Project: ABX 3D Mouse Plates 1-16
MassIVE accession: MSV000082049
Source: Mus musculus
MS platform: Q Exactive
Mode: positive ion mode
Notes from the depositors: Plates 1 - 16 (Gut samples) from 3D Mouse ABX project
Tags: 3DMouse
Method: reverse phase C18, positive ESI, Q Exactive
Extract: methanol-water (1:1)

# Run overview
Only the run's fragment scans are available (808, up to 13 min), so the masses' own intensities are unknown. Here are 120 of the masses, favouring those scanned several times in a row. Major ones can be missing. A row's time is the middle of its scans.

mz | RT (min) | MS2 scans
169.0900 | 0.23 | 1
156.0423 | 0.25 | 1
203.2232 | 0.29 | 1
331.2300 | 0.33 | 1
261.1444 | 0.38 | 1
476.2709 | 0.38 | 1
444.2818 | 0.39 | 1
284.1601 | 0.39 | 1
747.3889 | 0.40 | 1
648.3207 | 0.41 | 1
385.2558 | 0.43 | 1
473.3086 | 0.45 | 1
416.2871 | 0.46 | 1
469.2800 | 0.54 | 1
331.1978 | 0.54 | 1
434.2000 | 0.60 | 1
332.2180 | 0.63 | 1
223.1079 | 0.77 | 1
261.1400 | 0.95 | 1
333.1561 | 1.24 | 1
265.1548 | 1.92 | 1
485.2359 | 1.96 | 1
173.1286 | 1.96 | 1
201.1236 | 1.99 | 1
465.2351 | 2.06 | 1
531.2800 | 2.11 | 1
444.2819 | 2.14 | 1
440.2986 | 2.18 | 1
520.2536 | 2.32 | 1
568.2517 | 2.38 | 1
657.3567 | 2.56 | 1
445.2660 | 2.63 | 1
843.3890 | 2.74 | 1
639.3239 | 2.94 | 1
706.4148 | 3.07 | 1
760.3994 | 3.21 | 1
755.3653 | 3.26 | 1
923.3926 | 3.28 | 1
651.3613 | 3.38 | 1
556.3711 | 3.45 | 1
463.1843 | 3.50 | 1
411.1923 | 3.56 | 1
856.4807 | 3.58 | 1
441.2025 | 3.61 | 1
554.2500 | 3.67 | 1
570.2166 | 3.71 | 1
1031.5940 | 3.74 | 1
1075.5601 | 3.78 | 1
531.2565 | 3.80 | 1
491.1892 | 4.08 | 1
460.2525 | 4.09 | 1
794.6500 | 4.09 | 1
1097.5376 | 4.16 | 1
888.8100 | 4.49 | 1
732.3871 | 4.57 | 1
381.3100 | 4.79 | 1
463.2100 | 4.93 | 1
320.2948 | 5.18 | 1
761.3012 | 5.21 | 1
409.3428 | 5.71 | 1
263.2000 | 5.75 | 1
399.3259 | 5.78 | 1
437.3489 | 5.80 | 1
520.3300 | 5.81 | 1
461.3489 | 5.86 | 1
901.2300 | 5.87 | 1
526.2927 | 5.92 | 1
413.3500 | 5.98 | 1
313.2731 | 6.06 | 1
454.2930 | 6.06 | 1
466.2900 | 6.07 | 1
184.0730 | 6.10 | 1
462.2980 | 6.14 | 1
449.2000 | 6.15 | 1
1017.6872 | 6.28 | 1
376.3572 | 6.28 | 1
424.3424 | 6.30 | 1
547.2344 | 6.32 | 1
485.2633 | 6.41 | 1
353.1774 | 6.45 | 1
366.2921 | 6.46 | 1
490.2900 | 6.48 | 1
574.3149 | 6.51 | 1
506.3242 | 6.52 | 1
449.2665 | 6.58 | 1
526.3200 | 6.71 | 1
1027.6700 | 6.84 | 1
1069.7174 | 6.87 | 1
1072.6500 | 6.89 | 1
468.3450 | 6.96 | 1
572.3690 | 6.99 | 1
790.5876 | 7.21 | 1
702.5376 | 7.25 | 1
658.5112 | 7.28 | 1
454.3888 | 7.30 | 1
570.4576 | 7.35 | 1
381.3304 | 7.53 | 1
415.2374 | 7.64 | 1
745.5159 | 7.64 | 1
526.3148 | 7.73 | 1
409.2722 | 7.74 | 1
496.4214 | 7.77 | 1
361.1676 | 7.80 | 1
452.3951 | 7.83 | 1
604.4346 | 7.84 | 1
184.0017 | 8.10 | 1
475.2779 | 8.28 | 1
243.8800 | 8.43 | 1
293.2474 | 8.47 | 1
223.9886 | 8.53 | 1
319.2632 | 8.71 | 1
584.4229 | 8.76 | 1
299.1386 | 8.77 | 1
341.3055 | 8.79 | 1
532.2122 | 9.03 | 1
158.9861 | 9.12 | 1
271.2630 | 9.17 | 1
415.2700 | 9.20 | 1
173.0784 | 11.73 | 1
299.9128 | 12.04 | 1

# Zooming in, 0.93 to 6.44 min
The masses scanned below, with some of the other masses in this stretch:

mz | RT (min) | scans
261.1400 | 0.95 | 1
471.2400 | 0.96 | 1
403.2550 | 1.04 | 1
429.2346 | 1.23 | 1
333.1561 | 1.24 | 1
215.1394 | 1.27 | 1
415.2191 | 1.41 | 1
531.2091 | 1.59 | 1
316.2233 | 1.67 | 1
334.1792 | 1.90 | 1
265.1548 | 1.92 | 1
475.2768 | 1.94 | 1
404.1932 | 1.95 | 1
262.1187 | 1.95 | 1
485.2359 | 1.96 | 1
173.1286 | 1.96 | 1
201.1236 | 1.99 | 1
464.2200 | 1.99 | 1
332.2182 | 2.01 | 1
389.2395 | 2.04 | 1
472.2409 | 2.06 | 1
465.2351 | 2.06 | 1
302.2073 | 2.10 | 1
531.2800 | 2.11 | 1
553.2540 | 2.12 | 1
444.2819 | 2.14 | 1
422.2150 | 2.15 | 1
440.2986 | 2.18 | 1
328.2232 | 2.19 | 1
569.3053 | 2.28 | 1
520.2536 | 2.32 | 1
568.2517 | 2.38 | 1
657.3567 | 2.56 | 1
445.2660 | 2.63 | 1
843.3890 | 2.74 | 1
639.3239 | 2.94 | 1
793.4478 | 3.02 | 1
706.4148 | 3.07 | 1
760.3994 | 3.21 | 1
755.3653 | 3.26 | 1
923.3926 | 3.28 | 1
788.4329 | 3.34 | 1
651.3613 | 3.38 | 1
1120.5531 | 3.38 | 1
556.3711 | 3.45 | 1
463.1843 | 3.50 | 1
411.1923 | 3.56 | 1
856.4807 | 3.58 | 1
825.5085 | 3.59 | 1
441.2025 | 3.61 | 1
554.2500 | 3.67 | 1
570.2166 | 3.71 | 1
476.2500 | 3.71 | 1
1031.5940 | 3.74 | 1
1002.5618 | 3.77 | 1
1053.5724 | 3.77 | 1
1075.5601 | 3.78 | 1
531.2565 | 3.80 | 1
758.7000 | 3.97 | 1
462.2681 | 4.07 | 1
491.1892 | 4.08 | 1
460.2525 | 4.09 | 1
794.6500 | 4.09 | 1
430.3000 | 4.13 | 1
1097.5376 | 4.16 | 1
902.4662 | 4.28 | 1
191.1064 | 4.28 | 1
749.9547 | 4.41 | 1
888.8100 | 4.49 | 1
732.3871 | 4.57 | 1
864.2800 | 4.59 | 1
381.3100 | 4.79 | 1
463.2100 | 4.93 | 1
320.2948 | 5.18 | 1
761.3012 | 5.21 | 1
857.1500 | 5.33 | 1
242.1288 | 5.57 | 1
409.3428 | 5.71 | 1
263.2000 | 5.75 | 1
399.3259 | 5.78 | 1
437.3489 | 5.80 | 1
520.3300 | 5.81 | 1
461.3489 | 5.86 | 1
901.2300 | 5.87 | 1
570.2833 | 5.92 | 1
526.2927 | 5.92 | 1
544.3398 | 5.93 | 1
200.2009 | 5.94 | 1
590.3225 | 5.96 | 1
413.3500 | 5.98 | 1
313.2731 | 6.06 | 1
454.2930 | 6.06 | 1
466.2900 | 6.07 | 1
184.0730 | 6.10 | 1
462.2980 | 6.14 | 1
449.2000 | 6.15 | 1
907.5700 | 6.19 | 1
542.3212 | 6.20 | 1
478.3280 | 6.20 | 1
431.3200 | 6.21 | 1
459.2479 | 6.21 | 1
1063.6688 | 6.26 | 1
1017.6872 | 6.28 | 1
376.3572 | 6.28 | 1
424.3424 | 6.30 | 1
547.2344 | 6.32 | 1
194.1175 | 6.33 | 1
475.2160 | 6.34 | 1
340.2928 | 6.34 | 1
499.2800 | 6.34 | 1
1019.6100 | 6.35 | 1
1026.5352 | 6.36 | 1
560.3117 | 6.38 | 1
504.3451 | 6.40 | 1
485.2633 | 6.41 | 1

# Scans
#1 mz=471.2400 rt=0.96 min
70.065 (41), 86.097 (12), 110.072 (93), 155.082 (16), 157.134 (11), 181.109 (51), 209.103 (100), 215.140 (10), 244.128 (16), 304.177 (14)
Ion C20H35N6O5S+, likely [M+H]+ of C20H34N6O5S; structure open.
Structure candidates for C20H34N6O5S [M+H]+, most likely first:
CSCCC(NC(=O)C(CC(C)C)NC(=O)C(C)NC(=O)C(N)Cc1cnc[nH]1)C(=O)O (in silico): 0.10
CCC(C)C(NC(=O)C(C)NC(=O)C(N)Cc1cnc[nH]1)C(=O)NC(CCSC)C(=O)O (in silico): 0.05
something else: 0.85
Assigned peaks:
304.177 C15H22N5O2+
215.140 C10H19N2O3+
209.103 C9H13N4O2+
181.109 C8H13N4O+
157.134 C8H17N2O+
155.082 C7H11N2O2+
110.072 C5H8N3+
86.097 C5H12N+
70.065 C4H8N+

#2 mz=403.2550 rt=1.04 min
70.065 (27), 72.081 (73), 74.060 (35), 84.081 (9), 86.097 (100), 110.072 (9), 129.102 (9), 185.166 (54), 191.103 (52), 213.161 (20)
Ion C18H35N4O6+, likely [M+H]+ of C18H34N4O6; structure open. Class: Polypeptides.
Assigned peaks:
213.161 C11H21N2O2+
191.103 C7H15N2O4+
185.166 C10H21N2O+
129.102 C6H13N2O+
110.072 C5H8N3+
86.097 C5H12N+
84.081 C5H10N+
74.060 C3H8NO+
72.081 C4H10N+
70.065 C4H8N+

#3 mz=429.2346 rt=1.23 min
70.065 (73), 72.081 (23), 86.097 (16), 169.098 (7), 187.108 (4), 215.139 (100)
Ion C19H33N4O7+, likely [M+H]+ of C19H32N4O7; structure open.
Structure candidates for C19H32N4O7 [M+H]+, most likely first:
CC(C)C(N)C(=O)NC(CC(=O)O)C(=O)N1CCCC1C(=O)NC(C(=O)O)C(C)C (in silico): 0.22
something else: 0.78
Assigned peaks:
215.139 C10H19N2O3+
187.108 C8H15N2O3+
169.098 C8H13N2O2+
86.097 C5H12N+
72.081 C4H10N+
70.065 C4H8N+

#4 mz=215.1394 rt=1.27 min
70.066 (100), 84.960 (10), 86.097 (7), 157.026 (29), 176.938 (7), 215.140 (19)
Ion C10H19N2O3+, likely [M+H]+ of C10H18N2O3; structure open.
Structure candidates for C10H18N2O3 [M+H]+, most likely first:
H-Pro-Val-OH, CC(C)C(NC(=O)C1CCCN1)C(=O)O: 0.50
something else: 0.50
Assigned peaks:
215.140 C10H19N2O3+ (precursor)
86.097 C5H12N+
70.066 C4H8N+

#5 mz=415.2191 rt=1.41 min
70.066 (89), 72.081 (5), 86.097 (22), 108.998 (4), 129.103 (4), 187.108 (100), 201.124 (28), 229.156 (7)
Ion C18H31N4O7+, likely [M+H]+ of C18H30N4O7; structure open.
Assigned peaks:
229.156 C11H21N2O3+
201.124 C9H17N2O3+
187.108 C8H15N2O3+
129.103 C6H13N2O+
86.097 C5H12N+
72.081 C4H10N+
70.066 C4H8N+

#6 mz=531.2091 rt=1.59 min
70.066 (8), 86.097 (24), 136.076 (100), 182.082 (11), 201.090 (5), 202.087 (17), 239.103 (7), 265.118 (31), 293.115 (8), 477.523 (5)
Ion C25H31N4O9+, likely [M+H]+ of C25H30N4O9; structure open.
Structure candidates for C25H30N4O9 [M+H]+, most likely first:
NC(Cc1ccc(O)cc1)C(=O)NC(CCC(=O)O)C(=O)NC(Cc1ccc(O)cc1)C(=O)NCC(=O)O (in silico): 0.17
something else: 0.83
Assigned peaks:
293.115 C14H17N2O5+
265.118 C13H17N2O4+
239.103 C11H15N2O4+
202.087 C12H12NO2+
182.082 C9H12NO3+
136.076 C8H10NO+
86.097 C5H12N+
70.066 C4H8N+

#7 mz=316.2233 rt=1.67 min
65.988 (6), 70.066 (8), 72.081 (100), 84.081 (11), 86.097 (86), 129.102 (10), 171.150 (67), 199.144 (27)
Ion C15H30N3O4+, likely [M+H]+ of C15H29N3O4; structure open.
Structure candidates for C15H29N3O4 [M+H]+, most likely first:
CC(C)C(N)C(=O)NC(C(=O)NC(C(=O)O)C(C)C)C(C)C: 0.25
something else: 0.75
Assigned peaks:
199.144 C10H19N2O2+
171.150 C9H19N2O+
129.102 C6H13N2O+
86.097 C5H12N+
84.081 C5H10N+
72.081 C4H10N+
70.066 C4H8N+

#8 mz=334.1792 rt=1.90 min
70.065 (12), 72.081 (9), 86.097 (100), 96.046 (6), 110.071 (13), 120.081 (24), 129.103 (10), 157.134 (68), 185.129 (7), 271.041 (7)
Ion C14H28N3O4S+, likely [M+H]+ of C14H27N3O4S; structure open.
Structure candidates for C14H27N3O4S [M+H]+, most likely first:
Ala-Ile-Met, CCC(C)C(NC(=O)C(C)N)C(=O)NC(CCSC)C(=O)O: 0.11
Ile-Ala-Met, CCC(C)C(N)C(=O)NC(C)C(=O)NC(CCSC)C(=O)O: 0.04
something else: 0.85
Assigned peaks:
185.129 C9H17N2O2+
157.134 C8H17N2O+
129.103 C6H13N2O+
120.081 C8H10N+
110.071 C5H8N3+
86.097 C5H12N+
72.081 C4H10N+
70.065 C4H8N+

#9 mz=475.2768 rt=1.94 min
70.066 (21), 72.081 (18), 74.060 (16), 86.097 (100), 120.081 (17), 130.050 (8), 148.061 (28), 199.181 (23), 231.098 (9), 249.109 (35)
Ion C21H39N4O8+, likely [M+H]+ of C21H38N4O8; structure open.
Structure candidates for C21H38N4O8 [M+H]+, most likely first:
CCC(C)C(N)C(=O)NC(CC(C)C)C(=O)NC(C(=O)NC(CCC(=O)O)C(=O)O)C(C)O: 0.14
CCC(C)C(N)C(=O)NC(C(=O)NC(C(=O)NC(CCC(=O)O)C(=O)O)C(C)O)C(C)CC (in silico): 0.08
CCC(C)C(NC(=O)C(N)CC(C)C)C(=O)NC(C(=O)NC(CCC(=O)O)C(=O)O)C(C)O (in silico): 0.03
something else: 0.75
Assigned peaks:
249.109 C9H17N2O6+
231.098 C9H15N2O5+
199.181 C11H23N2O+
148.061 C5H10NO4+
130.050 C5H8NO3+
120.081 C8H10N+
86.097 C5H12N+
74.060 C3H8NO+
72.081 C4H10N+
70.066 C4H8N+

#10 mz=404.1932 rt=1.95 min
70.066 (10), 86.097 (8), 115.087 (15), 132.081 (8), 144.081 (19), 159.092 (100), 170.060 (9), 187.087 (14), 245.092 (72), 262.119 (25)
Ion C19H26N5O5+, likely [M+H]+ of C19H25N5O5; structure open.
Structure candidates for C19H25N5O5 [M+H]+, most likely first:
CC(N)C(=O)NC(C)C(=O)NC(Cc1c[nH]c2ccccc12)C(=O)NCC(=O)O (in silico): 0.22
something else: 0.78
Assigned peaks:
262.119 C13H16N3O3+
245.092 C13H13N2O3+
187.087 C11H11N2O+
170.060 C11H8NO+
159.092 C10H11N2+
144.081 C10H10N+
132.081 C9H10N+
115.087 C5H11N2O+
86.097 C5H12N+
70.066 C4H8N+

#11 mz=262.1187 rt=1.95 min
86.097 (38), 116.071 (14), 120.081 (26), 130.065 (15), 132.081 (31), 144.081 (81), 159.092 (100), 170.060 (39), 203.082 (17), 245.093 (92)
Formula C13H15N3O3, ion [M+H]+. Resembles Trp-gly (NC(Cc1c[nH]c2ccccc12)C(=O)NCC(=O)O) but not peak for peak; possibly an isomer.
Assigned peaks:
245.093 C13H13N2O3+ loss of NH3
203.082 C11H11N2O2+ loss of C2H5NO
170.060 C11H8NO+ loss of C2H8N2O2
159.092 C10H11N2+
144.081 C10H10N+
132.081 C9H10N+
130.065 C9H8N+

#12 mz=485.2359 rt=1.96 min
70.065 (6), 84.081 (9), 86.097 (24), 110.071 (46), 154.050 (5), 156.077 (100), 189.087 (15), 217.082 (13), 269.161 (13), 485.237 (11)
Ion C20H33N6O8+, likely [M+H]+ of C20H32N6O8; structure open.
Structure candidates for C20H32N6O8 [M+H]+, most likely first:
CC(C)CC(NC(=O)C(CCC(=O)O)NC(=O)C(N)CO)C(=O)NC(Cc1cnc[nH]1)C(=O)O (in silico): 0.09
CCC(C)C(NC(=O)C(CCC(=O)O)NC(=O)C(N)CO)C(=O)NC(Cc1cnc[nH]1)C(=O)O (in silico): 0.08
something else: 0.83
Assigned peaks:
485.237 C20H33N6O8+ (precursor)
217.082 C8H13N2O5+
189.087 C7H13N2O4+
156.077 C6H10N3O2+
154.050 C7H8NO3+
110.071 C5H8N3+
86.097 C5H12N+
84.081 C5H10N+
70.065 C4H8N+

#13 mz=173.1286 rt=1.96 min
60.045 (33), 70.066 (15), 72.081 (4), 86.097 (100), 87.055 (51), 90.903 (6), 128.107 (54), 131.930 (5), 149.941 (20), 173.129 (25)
The ion is C8H17N2O2+. Class: Carboxylic acids and derivatives.
Assigned peaks:
173.129 C8H17N2O2+ (precursor)
128.107 C7H14NO+ loss of CH3NO
87.055 C3H7N2O+ loss of C5H10O
86.097 C5H12N+ loss of C3H5NO2
72.081 C4H10N+
70.066 C4H8N+
60.045 C2H6NO+

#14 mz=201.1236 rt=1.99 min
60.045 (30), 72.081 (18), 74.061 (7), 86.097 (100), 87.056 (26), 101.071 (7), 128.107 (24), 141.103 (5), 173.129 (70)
The ion is C9H17N2O3+. Possibly formed in the source.
Assigned peaks:
173.129 C8H17N2O2+ loss of CO
141.103 C7H13N2O+ loss of C2H4O2
128.107 C7H14NO+ loss of C2H3NO2
101.071 C4H9N2O+
87.056 C3H7N2O+
86.097 C5H12N+
74.061 C3H8NO+
72.081 C4H10N+
60.045 C2H6NO+

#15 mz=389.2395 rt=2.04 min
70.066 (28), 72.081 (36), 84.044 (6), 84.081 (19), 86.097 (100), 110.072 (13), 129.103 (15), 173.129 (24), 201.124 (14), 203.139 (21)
Ion C17H33N4O6+, likely [M+H]+ of C17H32N4O6; structure open.
Assigned peaks:
203.139 C9H19N2O3+
201.124 C9H17N2O3+
173.129 C8H17N2O2+
129.103 C6H13N2O+
110.072 C5H8N3+
86.097 C5H12N+
84.081 C5H10N+
84.044 C4H6NO+
72.081 C4H10N+
70.066 C4H8N+

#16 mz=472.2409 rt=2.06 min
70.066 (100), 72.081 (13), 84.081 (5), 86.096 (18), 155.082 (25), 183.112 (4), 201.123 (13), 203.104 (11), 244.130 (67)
The ion is C20H34N5O8+.
Assigned peaks:
244.130 C10H18N3O4+
203.104 C8H15N2O4+
201.123 C9H17N2O3+
183.112 C9H15N2O2+
155.082 C7H11N2O2+
86.096 C5H12N+
84.081 C5H10N+
72.081 C4H10N+
70.066 C4H8N+

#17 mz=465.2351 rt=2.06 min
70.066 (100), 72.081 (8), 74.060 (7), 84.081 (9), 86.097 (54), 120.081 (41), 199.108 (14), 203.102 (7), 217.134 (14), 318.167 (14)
Ion C22H33N4O7+, likely [M+H]+ of C22H32N4O7; structure open.
Structure candidates for C22H32N4O7 [M+H]+, most likely first:
CC(O)C(NC(=O)C(NC(=O)C1CCCN1C(=O)C(N)Cc1ccccc1)C(C)O)C(=O)O (in silico): 0.20
something else: 0.80
Assigned peaks:
318.167 C13H24N3O6+
217.134 C13H17N2O+
203.102 C8H15N2O4+
199.108 C9H15N2O3+
120.081 C8H10N+
86.097 C5H12N+
84.081 C5H10N+
74.060 C3H8NO+
72.081 C4H10N+
70.066 C4H8N+

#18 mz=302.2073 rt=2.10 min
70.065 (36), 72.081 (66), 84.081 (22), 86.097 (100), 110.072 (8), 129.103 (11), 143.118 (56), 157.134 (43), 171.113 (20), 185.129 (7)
Ion C14H28N3O4+, likely [M+H]+ of C14H27N3O4; structure open.
Structure candidates for C14H27N3O4 [M+H]+, most likely first:
Ala-Val-Ile, CCC(C)C(NC(=O)C(NC(=O)C(C)N)C(C)C)C(=O)O: 0.17
Ala-Val-Leu, CC(C)CC(NC(=O)C(NC(=O)C(C)N)C(C)C)C(=O)O: 0.12
something else: 0.71
Assigned peaks:
185.129 C9H17N2O2+
171.113 C8H15N2O2+
157.134 C8H17N2O+
143.118 C7H15N2O+
129.103 C6H13N2O+
110.072 C5H8N3+
86.097 C5H12N+
84.081 C5H10N+
72.081 C4H10N+
70.065 C4H8N+

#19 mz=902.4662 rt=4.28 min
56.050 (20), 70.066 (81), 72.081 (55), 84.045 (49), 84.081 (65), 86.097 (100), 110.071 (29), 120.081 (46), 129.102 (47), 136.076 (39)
Fragments with one fitting formula: 136.076 C8H10NO+, 129.102 C6H13N2O+, 120.081 C8H10N+, 110.071 C5H8N3+, 86.097 C5H12N+, 84.081 C5H10N+, 84.045 C4H6NO+, 72.081 C4H10N+, 70.066 C4H8N+, 56.050 C3H6N+. No confident formula. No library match.

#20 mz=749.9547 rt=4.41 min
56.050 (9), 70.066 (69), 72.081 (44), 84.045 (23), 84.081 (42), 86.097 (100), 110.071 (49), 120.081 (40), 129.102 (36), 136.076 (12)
Fragments with one fitting formula: 136.076 C8H10NO+, 129.102 C6H13N2O+, 120.081 C8H10N+, 110.071 C5H8N3+, 86.097 C5H12N+, 84.081 C5H10N+, 84.045 C4H6NO+, 72.081 C4H10N+, 70.066 C4H8N+, 56.050 C3H6N+. No confident formula. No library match.

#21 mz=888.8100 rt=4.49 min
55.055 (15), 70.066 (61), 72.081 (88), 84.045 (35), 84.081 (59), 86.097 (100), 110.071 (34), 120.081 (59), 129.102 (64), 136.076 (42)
Fragments with one fitting formula: 136.076 C8H10NO+, 129.102 C6H13N2O+, 120.081 C8H10N+, 110.071 C5H8N3+, 86.097 C5H12N+, 84.081 C5H10N+, 84.045 C4H6NO+, 72.081 C4H10N+, 70.066 C4H8N+, 55.055 C4H7+. No confident formula. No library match.

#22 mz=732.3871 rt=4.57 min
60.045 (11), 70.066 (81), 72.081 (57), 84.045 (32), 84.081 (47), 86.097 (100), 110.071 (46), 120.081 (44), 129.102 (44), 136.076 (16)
Fragments with one fitting formula: 136.076 C8H10NO+, 129.102 C6H13N2O+, 120.081 C8H10N+, 110.071 C5H8N3+, 86.097 C5H12N+, 84.081 C5H10N+, 84.045 C4H6NO+, 72.081 C4H10N+, 70.066 C4H8N+, 60.045 C2H6NO+. No confident formula. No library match.

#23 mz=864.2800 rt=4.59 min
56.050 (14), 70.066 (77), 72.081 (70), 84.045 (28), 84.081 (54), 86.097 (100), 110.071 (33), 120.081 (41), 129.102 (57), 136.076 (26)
Fragments with one fitting formula: 136.076 C8H10NO+, 129.102 C6H13N2O+, 120.081 C8H10N+, 110.071 C5H8N3+, 86.097 C5H12N+, 84.081 C5H10N+, 84.045 C4H6NO+, 72.081 C4H10N+, 70.066 C4H8N+, 56.050 C3H6N+. No confident formula. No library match.

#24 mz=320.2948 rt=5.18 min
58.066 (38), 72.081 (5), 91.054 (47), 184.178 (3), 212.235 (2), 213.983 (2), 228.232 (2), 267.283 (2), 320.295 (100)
Ion C21H38NO+, likely [M]+ of C21H38NO; structure open. Class: Benzene and substituted derivatives.
Assigned peaks:
320.295 C21H38NO+ (precursor)
228.232 C14H30NO+ loss of C7H8
91.054 C7H7+
72.081 C4H10N+
58.066 C3H8N+

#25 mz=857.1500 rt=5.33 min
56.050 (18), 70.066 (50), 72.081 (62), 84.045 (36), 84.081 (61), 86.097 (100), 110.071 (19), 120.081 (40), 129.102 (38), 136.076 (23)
Fragments with one fitting formula: 136.076 C8H10NO+, 129.102 C6H13N2O+, 120.081 C8H10N+, 110.071 C5H8N3+, 86.097 C5H12N+, 84.081 C5H10N+, 84.045 C4H6NO+, 72.081 C4H10N+, 70.066 C4H8N+, 56.050 C3H6N+. No confident formula. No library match.

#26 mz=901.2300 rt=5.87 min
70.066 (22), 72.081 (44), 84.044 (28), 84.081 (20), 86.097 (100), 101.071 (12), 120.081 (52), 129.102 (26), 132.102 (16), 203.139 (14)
Fragments with one fitting formula: 132.102 C6H14NO2+, 129.102 C6H13N2O+, 120.081 C8H10N+, 101.071 C4H9N2O+, 86.097 C5H12N+, 84.081 C5H10N+, 84.044 C4H6NO+, 72.081 C4H10N+, 70.066 C4H8N+. No confident formula. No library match.

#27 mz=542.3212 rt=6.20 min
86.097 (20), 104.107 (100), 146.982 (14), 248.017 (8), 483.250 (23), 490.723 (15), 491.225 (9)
Ion C26H50NNaO7P+, likely [M+Na]+ of C26H50NO7P; structure open.
Assigned peaks:
483.250 C23H41NaO7P+ loss of C3H9N
146.982 C2H5NaO4P+
104.107 C5H14NO+
86.097 C5H12N+

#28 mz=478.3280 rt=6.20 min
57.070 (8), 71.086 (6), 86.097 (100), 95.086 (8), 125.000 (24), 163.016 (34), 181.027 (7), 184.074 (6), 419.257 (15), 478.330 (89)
Probably LPC 16:0, C24H50NO7P, as [M+H-H2O]+.
Assigned peaks:
478.330 C24H49NO6P+ (precursor)
419.257 C21H40O6P+ loss of C3H9N
184.074 C5H15NO4P+
181.027 C5H10O5P+
163.016 C5H8O4P+
125.000 C2H6O4P+
95.086 C7H11+
86.097 C5H12N+
71.086 C5H11+
57.070 C4H9+

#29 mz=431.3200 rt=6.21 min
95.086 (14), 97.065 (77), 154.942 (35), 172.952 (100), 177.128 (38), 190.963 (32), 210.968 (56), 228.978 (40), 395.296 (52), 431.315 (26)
Fragments with one fitting formula: 97.065 C6H9O+, 95.086 C7H11+. No confident formula. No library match.

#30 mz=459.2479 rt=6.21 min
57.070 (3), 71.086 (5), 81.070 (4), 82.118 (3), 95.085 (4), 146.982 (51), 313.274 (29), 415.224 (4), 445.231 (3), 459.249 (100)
Ion formula probably C21H41NaO7P+.
Structure candidates for C21H41O7P [M+Na]+, most likely first:
CCCCCCCCCCCCCCCC(=O)OCC(O)COP1(=O)OCCO1 (in silico): 0.12
something else: 0.88
Assigned peaks:
459.249 C21H41NaO7P+ (precursor)
313.274 C19H37O3+
146.982 C2H5NaO4P+
95.085 C7H11+
81.070 C6H9+
71.086 C5H11+
57.070 C4H9+

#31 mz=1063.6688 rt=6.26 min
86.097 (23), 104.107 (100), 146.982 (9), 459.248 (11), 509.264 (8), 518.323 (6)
Ion formula probably C54H101N2O14P2+. This ion alone may not settle the call.
Assigned peaks:
104.107 C5H14NO+
86.097 C5H12N+

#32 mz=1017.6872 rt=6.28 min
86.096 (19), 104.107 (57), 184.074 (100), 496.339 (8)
Fragments with one fitting formula: 104.107 C5H14NO+, 86.096 C5H12N+. No confident formula. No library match.

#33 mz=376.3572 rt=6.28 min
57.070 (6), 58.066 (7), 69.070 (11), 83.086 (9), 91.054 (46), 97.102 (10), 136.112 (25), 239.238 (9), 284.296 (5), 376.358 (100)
Ion C25H46NO+, likely [M]+ of C25H46NO; structure open. Class: Benzene and substituted derivatives.
Structure candidates for C25H46NO [M]+, most likely first:
CCCCCCCCCCCCCCCC(O)[N+](C)(C)Cc1ccccc1 (in silico): 0.12
benzyl-(2-hydroxyhexadecyl)-dimethylazanium, CCCCCCCCCCCCCCC(O)C[N+](C)(C)Cc1ccccc1: 0.03
something else: 0.85
Assigned peaks:
376.358 C25H46NO+ (precursor)
284.296 C18H38NO+ loss of C7H8
239.238 C16H31O+
136.112 C9H14N+
97.102 C7H13+
91.054 C7H7+
83.086 C6H11+
69.070 C5H9+
58.066 C3H8N+
57.070 C4H9+

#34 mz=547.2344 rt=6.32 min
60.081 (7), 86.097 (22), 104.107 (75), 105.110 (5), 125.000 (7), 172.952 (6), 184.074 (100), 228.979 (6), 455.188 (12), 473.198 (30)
Fragments with one fitting formula: 104.107 C5H14NO+, 86.097 C5H12N+, 60.081 C3H10N+. No confident formula. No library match.

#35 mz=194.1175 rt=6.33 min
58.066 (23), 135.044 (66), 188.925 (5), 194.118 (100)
Tentatively (4-carboxyphenyl)methyl-trimethylazanium, C[N+](C)(C)Cc1ccc(C(=O)O)cc1 (C11H16NO2, [M]+).
Structure candidates for C11H16NO2 [M]+, most likely first:
(4-carboxyphenyl)methyl-trimethylazanium, C[N+](C)(C)Cc1ccc(C(=O)O)cc1: 0.57
(3-carboxyphenyl)methyl-trimethylazanium, C[N+](C)(C)Cc1cccc(C(=O)O)c1: 0.06
something else: 0.37
Assigned peaks:
194.118 C11H16NO2+ (precursor)
135.044 C8H7O2+ loss of C3H9N
58.066 C3H8N+

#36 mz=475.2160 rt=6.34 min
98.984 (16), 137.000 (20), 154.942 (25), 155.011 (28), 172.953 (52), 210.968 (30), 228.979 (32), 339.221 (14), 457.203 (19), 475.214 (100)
No confident formula. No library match.

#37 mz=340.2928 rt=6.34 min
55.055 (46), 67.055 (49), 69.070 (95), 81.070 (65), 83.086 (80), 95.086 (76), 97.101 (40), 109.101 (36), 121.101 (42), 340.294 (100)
Fragments with one fitting formula: 121.101 C9H13+, 109.101 C8H13+, 97.101 C7H13+, 95.086 C7H11+, 83.086 C6H11+, 81.070 C6H9+, 69.070 C5H9+, 67.055 C5H7+, 55.055 C4H7+. No confident formula. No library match.

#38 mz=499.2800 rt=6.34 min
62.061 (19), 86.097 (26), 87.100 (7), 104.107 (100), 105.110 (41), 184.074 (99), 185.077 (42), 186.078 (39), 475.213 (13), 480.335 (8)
Fragments with one fitting formula: 104.107 C5H14NO+, 86.097 C5H12N+, 62.061 C2H8NO+. No confident formula. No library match.

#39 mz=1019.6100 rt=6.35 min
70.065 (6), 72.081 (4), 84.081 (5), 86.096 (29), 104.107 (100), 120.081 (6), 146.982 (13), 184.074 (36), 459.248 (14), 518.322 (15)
Fragments with one fitting formula: 120.081 C8H10N+, 104.107 C5H14NO+, 86.096 C5H12N+, 70.065 C4H8N+. No confident formula. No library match.

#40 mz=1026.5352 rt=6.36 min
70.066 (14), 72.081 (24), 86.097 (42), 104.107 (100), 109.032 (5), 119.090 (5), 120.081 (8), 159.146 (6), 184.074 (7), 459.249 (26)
Fragments with one fitting formula: 120.081 C8H10N+, 104.107 C5H14NO+, 86.097 C5H12N+, 72.081 C4H10N+, 70.066 C4H8N+. No confident formula. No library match.

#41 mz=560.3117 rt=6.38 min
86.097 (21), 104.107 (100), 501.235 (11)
Probably LPC 18:1, C26H52NO7P, as [M+K]+.
Assigned peaks:
104.107 C5H14NO+
86.097 C5H12N+

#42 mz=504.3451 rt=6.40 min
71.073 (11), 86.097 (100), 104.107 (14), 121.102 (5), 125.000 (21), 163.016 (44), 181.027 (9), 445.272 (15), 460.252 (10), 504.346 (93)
Ion formula probably C26H51NO6P+. Class: Glycerophospholipids.
Assigned peaks:
504.346 C26H51NO6P+ (precursor)
445.272 C23H42O6P+ loss of C3H9N
181.027 C5H10O5P+
163.016 C5H8O4P+
125.000 C2H6O4P+
121.102 C9H13+
104.107 C5H14NO+
86.097 C5H12N+

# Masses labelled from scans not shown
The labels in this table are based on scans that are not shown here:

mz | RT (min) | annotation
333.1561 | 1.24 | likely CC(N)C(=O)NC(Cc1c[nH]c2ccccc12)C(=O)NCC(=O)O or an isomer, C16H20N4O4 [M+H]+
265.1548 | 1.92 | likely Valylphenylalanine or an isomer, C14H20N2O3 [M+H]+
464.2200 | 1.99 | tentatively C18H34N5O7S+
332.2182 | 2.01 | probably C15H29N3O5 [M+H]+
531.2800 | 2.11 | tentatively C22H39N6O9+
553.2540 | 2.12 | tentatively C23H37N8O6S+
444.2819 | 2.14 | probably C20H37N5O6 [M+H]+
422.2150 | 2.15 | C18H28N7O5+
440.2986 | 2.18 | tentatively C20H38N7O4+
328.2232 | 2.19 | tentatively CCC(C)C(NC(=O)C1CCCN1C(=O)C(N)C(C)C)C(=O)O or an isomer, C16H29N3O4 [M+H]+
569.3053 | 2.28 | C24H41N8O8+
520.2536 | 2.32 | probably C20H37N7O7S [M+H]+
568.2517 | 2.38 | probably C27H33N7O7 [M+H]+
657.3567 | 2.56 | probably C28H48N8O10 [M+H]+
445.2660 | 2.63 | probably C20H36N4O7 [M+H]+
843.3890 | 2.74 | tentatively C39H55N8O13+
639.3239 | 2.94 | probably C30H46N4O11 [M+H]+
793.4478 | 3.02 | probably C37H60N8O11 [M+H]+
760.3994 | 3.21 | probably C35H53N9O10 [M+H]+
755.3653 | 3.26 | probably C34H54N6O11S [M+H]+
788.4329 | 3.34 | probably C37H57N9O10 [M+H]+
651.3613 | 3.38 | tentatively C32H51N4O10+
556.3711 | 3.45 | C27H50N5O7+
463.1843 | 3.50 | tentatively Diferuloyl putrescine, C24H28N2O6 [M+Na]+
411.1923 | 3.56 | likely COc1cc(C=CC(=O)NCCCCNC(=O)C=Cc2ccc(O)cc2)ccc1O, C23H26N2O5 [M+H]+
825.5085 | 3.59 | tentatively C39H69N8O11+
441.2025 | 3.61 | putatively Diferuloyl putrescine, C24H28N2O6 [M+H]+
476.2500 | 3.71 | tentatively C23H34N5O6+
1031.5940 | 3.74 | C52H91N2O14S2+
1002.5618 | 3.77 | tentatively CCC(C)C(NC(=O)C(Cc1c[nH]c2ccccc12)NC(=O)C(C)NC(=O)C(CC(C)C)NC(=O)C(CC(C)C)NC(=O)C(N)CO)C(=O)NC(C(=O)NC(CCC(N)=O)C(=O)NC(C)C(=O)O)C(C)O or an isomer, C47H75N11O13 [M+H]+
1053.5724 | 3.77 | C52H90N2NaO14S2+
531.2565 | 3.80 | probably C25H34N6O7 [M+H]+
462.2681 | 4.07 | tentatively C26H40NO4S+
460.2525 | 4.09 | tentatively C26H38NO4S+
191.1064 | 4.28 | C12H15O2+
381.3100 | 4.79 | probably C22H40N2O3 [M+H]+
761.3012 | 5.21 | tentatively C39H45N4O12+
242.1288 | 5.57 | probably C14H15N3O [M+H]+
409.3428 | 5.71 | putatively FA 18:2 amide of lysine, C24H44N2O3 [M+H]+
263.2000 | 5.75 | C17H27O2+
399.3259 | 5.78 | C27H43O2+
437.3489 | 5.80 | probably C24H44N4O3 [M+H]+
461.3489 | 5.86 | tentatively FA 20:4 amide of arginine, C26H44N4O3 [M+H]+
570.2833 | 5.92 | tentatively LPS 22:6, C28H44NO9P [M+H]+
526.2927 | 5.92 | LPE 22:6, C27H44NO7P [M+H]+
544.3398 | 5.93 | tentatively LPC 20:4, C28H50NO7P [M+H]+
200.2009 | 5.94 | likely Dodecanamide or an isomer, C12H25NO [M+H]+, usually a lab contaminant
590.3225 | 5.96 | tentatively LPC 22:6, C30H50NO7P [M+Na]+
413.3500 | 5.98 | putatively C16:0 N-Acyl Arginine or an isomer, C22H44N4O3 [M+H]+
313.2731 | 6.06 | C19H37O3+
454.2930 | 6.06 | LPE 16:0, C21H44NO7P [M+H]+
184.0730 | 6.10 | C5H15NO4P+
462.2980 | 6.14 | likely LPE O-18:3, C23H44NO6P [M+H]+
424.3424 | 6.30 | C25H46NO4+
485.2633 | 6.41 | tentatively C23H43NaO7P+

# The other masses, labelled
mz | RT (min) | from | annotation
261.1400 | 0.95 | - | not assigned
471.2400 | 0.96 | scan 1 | probably C20H34N6O5S [M+H]+
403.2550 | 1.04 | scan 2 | probably C18H34N4O6 [M+H]+
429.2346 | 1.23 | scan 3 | probably C19H32N4O7 [M+H]+
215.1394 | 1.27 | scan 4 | probably C10H18N2O3 [M+H]+
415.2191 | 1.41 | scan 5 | probably C18H30N4O7 [M+H]+
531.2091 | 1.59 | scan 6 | probably C25H30N4O9 [M+H]+
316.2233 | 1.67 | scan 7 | probably C15H29N3O4 [M+H]+
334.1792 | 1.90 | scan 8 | probably C14H27N3O4S [M+H]+
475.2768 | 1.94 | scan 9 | probably C21H38N4O8 [M+H]+
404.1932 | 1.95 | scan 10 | probably C19H25N5O5 [M+H]+
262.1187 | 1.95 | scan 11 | tentatively Trp-gly or an isomer, C13H15N3O3 [M+H]+
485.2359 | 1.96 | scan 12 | probably C20H32N6O8 [M+H]+
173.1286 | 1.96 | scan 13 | C8H17N2O2+
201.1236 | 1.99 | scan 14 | C9H17N2O3+
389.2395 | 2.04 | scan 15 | probably C17H32N4O6 [M+H]+
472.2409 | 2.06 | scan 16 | C20H34N5O8+
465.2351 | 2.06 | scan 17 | probably C22H32N4O7 [M+H]+
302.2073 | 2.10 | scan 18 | probably C14H27N3O4 [M+H]+
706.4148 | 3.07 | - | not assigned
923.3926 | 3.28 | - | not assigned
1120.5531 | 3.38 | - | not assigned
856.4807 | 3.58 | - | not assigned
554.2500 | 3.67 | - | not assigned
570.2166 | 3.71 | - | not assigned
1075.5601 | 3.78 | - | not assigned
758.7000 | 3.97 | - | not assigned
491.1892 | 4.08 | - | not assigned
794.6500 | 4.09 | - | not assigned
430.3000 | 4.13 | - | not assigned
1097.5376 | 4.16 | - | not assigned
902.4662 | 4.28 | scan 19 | not assigned
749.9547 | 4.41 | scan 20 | not assigned
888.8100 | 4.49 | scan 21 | not assigned
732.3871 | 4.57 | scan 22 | not assigned
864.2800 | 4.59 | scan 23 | not assigned
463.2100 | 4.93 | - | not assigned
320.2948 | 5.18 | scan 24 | probably C21H38NO [M]+
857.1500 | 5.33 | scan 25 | not assigned
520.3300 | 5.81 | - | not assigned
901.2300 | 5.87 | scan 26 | not assigned
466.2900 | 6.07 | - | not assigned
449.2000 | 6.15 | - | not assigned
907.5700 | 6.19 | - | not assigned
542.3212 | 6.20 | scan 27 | probably C26H50NO7P [M+Na]+
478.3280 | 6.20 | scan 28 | likely LPC 16:0, C24H50NO7P [M+H-H2O]+
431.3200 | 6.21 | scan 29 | not assigned
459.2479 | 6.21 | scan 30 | tentatively C21H41NaO7P+
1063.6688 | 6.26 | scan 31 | tentatively C54H101N2O14P2+
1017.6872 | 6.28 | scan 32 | not assigned
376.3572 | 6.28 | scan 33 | probably C25H46NO [M]+
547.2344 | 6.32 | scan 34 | not assigned
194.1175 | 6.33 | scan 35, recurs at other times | tentatively (4-carboxyphenyl)methyl-trimethylazanium, C11H16NO2 [M]+, usually a lab contaminant (perhaps background, or a peak's tail)
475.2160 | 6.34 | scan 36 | not assigned
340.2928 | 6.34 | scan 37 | not assigned
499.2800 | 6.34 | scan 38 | not assigned
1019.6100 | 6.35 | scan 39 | not assigned
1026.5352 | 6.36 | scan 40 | not assigned
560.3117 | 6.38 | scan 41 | likely LPC 18:1, C26H52NO7P [M+K]+
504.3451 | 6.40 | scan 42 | tentatively C26H51NO6P+